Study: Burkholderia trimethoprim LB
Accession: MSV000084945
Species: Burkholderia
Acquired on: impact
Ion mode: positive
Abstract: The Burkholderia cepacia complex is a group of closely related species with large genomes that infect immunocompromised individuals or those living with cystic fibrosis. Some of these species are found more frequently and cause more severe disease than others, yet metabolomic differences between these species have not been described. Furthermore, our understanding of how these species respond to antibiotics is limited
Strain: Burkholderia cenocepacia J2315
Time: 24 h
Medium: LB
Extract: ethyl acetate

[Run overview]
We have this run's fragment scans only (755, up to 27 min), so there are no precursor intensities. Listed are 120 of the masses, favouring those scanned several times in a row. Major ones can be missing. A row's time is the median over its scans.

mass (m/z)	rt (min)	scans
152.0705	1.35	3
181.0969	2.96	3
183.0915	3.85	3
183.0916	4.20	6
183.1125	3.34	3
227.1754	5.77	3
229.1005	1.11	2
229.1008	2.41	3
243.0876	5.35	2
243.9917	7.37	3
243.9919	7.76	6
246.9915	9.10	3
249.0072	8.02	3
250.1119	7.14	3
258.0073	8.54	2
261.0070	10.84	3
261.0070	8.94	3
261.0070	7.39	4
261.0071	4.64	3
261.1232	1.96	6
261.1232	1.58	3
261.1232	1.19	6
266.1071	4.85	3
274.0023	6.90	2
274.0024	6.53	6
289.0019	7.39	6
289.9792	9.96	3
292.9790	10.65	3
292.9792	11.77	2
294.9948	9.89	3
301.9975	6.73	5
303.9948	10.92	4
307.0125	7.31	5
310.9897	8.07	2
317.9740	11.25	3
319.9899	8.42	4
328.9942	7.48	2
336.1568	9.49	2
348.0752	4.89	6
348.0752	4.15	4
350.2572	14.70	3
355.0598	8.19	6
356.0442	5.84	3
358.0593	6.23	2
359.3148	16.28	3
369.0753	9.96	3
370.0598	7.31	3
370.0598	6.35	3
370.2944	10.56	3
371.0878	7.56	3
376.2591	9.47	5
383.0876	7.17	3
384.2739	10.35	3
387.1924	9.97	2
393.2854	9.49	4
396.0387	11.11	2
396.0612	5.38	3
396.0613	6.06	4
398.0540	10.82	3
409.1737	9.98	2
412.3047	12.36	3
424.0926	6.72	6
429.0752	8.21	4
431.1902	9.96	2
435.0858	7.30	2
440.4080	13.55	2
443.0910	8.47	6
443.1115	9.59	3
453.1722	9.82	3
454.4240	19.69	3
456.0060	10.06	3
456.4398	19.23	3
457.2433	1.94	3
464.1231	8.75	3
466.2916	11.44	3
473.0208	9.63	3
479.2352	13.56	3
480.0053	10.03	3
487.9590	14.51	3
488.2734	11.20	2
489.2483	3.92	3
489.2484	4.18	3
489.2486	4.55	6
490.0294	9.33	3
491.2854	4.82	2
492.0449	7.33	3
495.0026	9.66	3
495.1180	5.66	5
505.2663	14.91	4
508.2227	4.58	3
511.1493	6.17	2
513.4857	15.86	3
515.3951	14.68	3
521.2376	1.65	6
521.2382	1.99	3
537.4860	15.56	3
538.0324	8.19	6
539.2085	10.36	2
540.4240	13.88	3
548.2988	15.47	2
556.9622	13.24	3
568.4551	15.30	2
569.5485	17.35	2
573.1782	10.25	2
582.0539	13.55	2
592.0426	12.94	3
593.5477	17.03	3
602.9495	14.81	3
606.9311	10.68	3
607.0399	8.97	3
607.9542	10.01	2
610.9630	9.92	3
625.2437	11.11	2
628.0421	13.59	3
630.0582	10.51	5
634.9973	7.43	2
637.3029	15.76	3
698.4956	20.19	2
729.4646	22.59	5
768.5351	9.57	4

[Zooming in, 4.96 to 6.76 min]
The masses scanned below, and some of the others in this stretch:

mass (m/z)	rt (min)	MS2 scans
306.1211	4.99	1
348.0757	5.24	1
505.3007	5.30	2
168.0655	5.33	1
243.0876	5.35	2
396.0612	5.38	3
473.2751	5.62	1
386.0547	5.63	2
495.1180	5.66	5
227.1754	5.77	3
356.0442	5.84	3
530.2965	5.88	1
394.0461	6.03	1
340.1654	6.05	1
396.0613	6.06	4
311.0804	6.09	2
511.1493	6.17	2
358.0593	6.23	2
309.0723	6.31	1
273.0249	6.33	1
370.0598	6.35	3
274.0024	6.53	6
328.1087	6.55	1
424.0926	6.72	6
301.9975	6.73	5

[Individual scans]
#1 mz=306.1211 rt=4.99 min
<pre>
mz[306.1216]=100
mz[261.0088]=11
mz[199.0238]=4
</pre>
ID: The ion is C16H17N3NaO2+. This ion alone may not settle the call.

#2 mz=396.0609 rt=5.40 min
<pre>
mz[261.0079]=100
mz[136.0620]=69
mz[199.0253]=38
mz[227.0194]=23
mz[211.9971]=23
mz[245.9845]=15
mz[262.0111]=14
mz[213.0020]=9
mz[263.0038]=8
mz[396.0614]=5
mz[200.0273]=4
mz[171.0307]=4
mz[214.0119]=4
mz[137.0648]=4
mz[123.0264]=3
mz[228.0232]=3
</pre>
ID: Fragments with one fitting formula: 136.0620 C5H6N5+. Often a marker: 136.0620 (protonated adenine); isomers are possible. Formula candidates: C14H14N5O7S+ 0.43. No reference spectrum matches.

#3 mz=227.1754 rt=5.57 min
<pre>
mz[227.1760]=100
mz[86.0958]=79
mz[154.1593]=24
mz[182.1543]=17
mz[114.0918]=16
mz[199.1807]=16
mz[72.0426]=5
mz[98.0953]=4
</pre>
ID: [M+H]+ of C12H22N2O2; a weak lead is Cyclo(L-leucyl-leucyl), CC(C)CC1NC(=O)C(CC(C)C)NC1=O or something close to it. Likely class: Carboxylic acids and derivatives.
Peak formulas, by exact mass:
- m/z 86.0958 C5H12N+
- m/z 114.0918 C6H12NO+
- m/z 154.1593 C10H20N+
- m/z 182.1543 C11H20NO+
- m/z 199.1807 C11H23N2O+
- m/z 227.1760 C12H23N2O2+ (precursor)

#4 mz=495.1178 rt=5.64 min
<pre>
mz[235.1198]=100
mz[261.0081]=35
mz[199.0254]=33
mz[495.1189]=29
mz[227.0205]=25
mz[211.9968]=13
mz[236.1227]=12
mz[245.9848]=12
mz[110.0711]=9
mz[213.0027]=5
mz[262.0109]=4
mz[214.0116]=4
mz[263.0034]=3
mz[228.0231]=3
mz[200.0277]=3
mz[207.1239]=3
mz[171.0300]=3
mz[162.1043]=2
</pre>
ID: Fragments with one fitting formula: 110.0711 C5H8N3+. Formula candidates: C20H23N4O9S+ 0.14. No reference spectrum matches.

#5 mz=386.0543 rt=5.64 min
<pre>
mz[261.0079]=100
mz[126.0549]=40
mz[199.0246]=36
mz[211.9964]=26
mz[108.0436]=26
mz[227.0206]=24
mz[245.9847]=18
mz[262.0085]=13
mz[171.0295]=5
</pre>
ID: Fragments with one fitting formula: 171.0295 C7H7O5+, 126.0549 C6H8NO2+. No formula scored well. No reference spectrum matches.

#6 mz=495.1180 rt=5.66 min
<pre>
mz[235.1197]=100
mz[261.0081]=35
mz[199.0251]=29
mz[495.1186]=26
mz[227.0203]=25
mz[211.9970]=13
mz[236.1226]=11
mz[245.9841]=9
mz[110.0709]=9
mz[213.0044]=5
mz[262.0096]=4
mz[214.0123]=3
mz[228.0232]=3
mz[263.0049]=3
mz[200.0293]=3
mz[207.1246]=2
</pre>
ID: Fragments with one fitting formula: 110.0709 C5H8N3+. Formula candidates: C20H23N4O9S+ 0.15. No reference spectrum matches.

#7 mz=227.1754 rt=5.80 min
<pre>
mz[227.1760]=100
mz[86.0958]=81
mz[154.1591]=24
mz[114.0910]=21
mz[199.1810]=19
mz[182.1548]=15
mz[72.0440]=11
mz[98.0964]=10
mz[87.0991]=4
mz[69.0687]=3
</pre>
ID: [M+H]+ of C12H22N2O2; a weak lead is Cyclo(L-leucyl-leucyl), CC(C)CC1NC(=O)C(CC(C)C)NC1=O or something close to it.
Peak formulas, by exact mass:
- m/z 72.0440 C3H6NO+
- m/z 86.0958 C5H12N+
- m/z 98.0964 C6H12N+
- m/z 114.0910 C6H12NO+
- m/z 154.1591 C10H20N+
- m/z 182.1548 C11H20NO+
- m/z 199.1810 C11H23N2O+
- m/z 227.1760 C12H23N2O2+ (precursor)

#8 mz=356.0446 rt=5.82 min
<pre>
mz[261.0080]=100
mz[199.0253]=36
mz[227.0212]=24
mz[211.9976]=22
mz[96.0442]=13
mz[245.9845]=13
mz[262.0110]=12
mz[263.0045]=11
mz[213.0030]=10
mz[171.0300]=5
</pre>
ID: Fragments with one fitting formula: 96.0442 C5H6NO+. No formula scored well. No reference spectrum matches.

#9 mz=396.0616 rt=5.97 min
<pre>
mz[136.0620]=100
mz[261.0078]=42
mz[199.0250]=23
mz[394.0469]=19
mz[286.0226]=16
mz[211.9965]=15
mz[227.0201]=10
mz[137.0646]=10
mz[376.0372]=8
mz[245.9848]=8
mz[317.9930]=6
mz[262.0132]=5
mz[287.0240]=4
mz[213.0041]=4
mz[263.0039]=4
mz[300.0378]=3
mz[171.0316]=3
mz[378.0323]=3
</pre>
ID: Fragments with one fitting formula: 136.0620 C5H6N5+. Often a marker: 136.0620 (protonated adenine); isomers are possible. Formula candidates: C14H16N5O5P2+ 0.23. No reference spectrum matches.

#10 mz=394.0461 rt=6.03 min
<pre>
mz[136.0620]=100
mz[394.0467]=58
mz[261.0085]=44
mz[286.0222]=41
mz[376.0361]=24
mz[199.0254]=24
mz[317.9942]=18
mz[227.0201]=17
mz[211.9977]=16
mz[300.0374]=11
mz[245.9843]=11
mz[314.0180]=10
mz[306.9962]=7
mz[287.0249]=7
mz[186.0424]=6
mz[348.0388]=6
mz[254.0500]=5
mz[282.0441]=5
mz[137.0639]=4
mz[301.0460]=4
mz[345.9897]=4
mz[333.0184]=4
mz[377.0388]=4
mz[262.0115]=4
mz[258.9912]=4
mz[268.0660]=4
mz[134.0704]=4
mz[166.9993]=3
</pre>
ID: Likely iron adduct ion: FeC15H18N2O7+.

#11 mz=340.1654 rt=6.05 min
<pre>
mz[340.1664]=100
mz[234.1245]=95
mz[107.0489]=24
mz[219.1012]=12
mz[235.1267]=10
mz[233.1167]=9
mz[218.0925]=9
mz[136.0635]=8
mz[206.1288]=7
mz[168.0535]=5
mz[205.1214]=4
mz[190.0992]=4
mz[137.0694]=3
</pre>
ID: Likely formula C19H21N3O3 ([M+H]+, ion C19H22N3O3+).
Peak formulas, by exact mass:
- m/z 107.0489 C7H7O+
- m/z 206.1288 C11H16N3O+
- m/z 218.0925 C11H12N3O2+
- m/z 219.1012 C13H15O3+
- m/z 233.1167 C14H17O3+
- m/z 234.1245 C12H16N3O2+
- m/z 340.1664 C19H22N3O3+ (precursor)

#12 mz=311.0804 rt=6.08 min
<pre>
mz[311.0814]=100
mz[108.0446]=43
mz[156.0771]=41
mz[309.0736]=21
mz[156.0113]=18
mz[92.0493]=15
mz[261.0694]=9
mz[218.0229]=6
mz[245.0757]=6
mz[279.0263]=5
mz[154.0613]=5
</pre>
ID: [M+H]+ of C12H14N4O4S, probably Sulfadimethoxine, COc1cc(NS(=O)(=O)c2ccc(N)cc2)nc(OC)n1. Likely class: Benzene and substituted derivatives.
Peak formulas, by exact mass:
- m/z 92.0493 C6H6N+ from *c1ccc(N)cc1
- m/z 108.0446 C6H6NO+
- m/z 154.0613 C6H8N3O2+ from *Nc1cc(OC)nc(OC)n1
- m/z 156.0113 C6H6NO2S+ from *S(=O)(=O)c1ccc(N)cc1
- m/z 156.0771 C6H10N3O2+ from *Nc1cc(OC)nc(OC)n1
- m/z 218.0229 C6H8N3O4S+ from *S(=O)(=O)Nc1cc(OC)nc(OC)n1
- m/z 311.0814 C12H15N4O4S+ (precursor)
Ranked candidates for C12H14N4O4S [M+H]+:
- Sulfadimethoxine, COc1cc(NS(=O)(=O)c2ccc(N)cc2)nc(OC)n1 72%
- sulphamoprine, COc1cc(OC)nc(NS(=O)(=O)c2ccc(N)cc2)n1 17%
- Sulfadoxine, COc1ncnc(NS(=O)(=O)c2ccc(N)cc2)c1OC 6%
- not listed 5%

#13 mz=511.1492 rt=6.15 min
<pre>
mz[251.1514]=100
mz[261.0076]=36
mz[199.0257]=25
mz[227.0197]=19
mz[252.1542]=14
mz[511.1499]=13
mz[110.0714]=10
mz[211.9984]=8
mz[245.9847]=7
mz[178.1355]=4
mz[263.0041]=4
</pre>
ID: Fragments with one fitting formula: 110.0714 C5H8N3+. Formula candidates: C21H27N4O9S+ 0.15. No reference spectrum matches.

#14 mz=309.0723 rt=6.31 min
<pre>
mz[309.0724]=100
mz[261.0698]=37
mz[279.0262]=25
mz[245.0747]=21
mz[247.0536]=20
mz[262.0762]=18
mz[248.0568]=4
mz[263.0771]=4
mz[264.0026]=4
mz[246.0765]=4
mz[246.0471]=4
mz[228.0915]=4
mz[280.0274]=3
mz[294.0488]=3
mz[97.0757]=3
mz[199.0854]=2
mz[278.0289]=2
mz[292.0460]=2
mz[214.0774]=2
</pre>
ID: Level 4: C14H16N2O2S2 | [M+H]+.
Peak formulas, by exact mass:
- m/z 97.0757 C5H9N2+
- m/z 245.0747 C13H13N2OS+
- m/z 247.0536 C12H11N2O2S+
- m/z 261.0698 C13H13N2O2S+
- m/z 262.0762 C13H14N2O2S+•
- m/z 279.0262 C12H11N2O2S2+
- m/z 292.0460 C14H14NO2S2+
- m/z 309.0724 C14H17N2O2S2+ (precursor)

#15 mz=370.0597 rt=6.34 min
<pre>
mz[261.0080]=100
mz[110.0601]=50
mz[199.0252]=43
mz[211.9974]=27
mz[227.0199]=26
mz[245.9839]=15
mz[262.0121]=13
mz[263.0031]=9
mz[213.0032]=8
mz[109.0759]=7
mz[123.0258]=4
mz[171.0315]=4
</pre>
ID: Fragments with one fitting formula: 110.0601 C6H8NO+, 109.0759 C6H9N2+. Formula candidates: C16H12N5O4S+ 0.27. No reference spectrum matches.

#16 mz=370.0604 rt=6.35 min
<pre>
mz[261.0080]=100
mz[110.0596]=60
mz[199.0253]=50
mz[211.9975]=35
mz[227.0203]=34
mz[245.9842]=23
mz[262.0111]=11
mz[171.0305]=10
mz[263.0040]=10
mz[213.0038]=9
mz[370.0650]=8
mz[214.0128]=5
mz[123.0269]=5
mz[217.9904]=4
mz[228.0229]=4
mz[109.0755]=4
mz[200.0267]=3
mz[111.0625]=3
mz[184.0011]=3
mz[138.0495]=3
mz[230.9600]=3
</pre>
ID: No formula scored well. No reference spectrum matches.

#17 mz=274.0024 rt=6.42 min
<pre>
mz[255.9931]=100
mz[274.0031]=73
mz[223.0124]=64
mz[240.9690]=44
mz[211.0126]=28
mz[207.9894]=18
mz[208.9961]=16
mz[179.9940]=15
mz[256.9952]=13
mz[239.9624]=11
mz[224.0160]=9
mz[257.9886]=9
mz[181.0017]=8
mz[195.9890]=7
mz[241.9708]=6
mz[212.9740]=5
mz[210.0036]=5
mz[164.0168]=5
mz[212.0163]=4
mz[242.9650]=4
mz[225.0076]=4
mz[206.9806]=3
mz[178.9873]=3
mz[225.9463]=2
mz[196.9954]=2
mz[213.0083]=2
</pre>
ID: Likely formula C10H11NO2S3 ([M+H]+, ion C10H12NO2S3+).
Peak formulas, by exact mass:
- m/z 164.0168 C8H6NOS+
- m/z 179.9940 C8H6NS2+
- m/z 195.9890 C8H6NOS2+
- m/z 207.9894 C9H6NOS2+
- m/z 208.9961 C9H7NOS2+•
- m/z 210.0036 C9H8NOS2+
- m/z 211.0126 C9H9NOS2+•
- m/z 223.0124 C10H9NOS2+•
- m/z 240.9690 C9H7NOS3+•
- m/z 274.0031 C10H12NO2S3+ (precursor)

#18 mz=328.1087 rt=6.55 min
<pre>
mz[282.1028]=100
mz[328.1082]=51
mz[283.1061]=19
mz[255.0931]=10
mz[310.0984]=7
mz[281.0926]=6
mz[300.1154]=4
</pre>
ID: Likely formula C20H13N3O2 ([M+H]+, ion C20H14N3O2+).
Peak formulas, by exact mass:
- m/z 282.1028 C19H12N3+
- m/z 310.0984 C20H12N3O+
- m/z 328.1082 C20H14N3O2+ (precursor)
Ranked candidates for C20H13N3O2 [M+H]+:
- 1-(1H-indol-3-yl)-9H-pyrido[3,4-b]indole-3-carboxylic acid, O=C(O)c1cc2c([nH]c3ccccc32)c(-c2c[nH]c3ccccc23)n1 45%
- Bisindolylmaleimide, O=C1N=C(O)C(c2c[nH]c3ccccc23)=C1c1c[nH]c2ccccc12 7%
- 5,8-diphenylpyrido[3,4-d]pyridazine-7-carboxylic acid, O=C(O)c1nc(-c2ccccc2)c2cnncc2c1-c1ccccc1 5%
- O=C1NC(O)c2c1c1c3ccccc3[nH]c1c1[nH]c3ccccc3c21 3%
- not listed 40%

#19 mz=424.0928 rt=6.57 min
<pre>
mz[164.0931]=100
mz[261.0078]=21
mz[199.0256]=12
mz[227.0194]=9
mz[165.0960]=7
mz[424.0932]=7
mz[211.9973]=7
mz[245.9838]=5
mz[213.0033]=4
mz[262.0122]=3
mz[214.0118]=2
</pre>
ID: Fragments with one fitting formula: 164.0931 C7H10N5+. Formula candidates: C16H20N5O5P2+ 0.13. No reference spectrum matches.

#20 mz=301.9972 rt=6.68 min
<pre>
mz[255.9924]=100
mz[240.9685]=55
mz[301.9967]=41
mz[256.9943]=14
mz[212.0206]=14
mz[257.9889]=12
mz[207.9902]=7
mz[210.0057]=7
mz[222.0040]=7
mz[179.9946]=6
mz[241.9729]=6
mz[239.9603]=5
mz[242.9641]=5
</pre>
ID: Reads as metal adduct ion.

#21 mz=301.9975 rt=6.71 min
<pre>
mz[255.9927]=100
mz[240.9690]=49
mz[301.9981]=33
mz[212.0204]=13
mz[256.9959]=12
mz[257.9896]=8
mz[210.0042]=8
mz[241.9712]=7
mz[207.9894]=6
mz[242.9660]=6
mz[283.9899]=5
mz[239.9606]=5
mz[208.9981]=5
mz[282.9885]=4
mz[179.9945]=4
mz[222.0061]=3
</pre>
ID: Reads as metal adduct ion.

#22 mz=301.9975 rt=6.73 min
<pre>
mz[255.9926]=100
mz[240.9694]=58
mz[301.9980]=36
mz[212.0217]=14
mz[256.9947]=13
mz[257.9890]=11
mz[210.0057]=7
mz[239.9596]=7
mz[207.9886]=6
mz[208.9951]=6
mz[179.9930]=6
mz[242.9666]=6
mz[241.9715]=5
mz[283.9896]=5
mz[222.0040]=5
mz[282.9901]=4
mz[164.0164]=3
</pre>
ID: Reads as metal adduct ion.

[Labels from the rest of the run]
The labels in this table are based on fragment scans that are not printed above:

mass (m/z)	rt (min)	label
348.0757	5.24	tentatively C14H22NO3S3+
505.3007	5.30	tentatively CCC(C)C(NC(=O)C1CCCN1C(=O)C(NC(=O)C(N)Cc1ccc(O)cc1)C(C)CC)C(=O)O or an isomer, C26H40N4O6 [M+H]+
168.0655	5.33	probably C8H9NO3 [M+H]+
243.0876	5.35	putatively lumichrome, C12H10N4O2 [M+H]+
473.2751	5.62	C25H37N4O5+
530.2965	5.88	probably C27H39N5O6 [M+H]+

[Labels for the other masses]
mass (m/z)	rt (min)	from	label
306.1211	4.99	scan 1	probably C16H17N3NaO2+
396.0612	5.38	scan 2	not assigned
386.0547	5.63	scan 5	not assigned
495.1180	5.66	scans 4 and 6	not assigned
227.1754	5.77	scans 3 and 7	tentatively Cyclo(L-leucyl-leucyl) or an isomer, C12H22N2O2 [M+H]+
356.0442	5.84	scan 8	not assigned
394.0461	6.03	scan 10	probably an iron adduct ion
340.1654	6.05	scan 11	probably C19H21N3O3 [M+H]+
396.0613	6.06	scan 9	not assigned
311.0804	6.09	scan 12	likely Sulfadimethoxine, C12H14N4O4S [M+H]+, often an added standard
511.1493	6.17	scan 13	not assigned
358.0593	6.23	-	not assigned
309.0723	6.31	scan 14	probably C14H16N2O2S2 [M+H]+
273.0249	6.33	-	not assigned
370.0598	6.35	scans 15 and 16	not assigned
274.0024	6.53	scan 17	probably C10H11NO2S3 [M+H]+
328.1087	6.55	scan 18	probably C20H13N3O2 [M+H]+
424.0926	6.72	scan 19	not assigned
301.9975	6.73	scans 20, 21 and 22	probably a metal adduct ion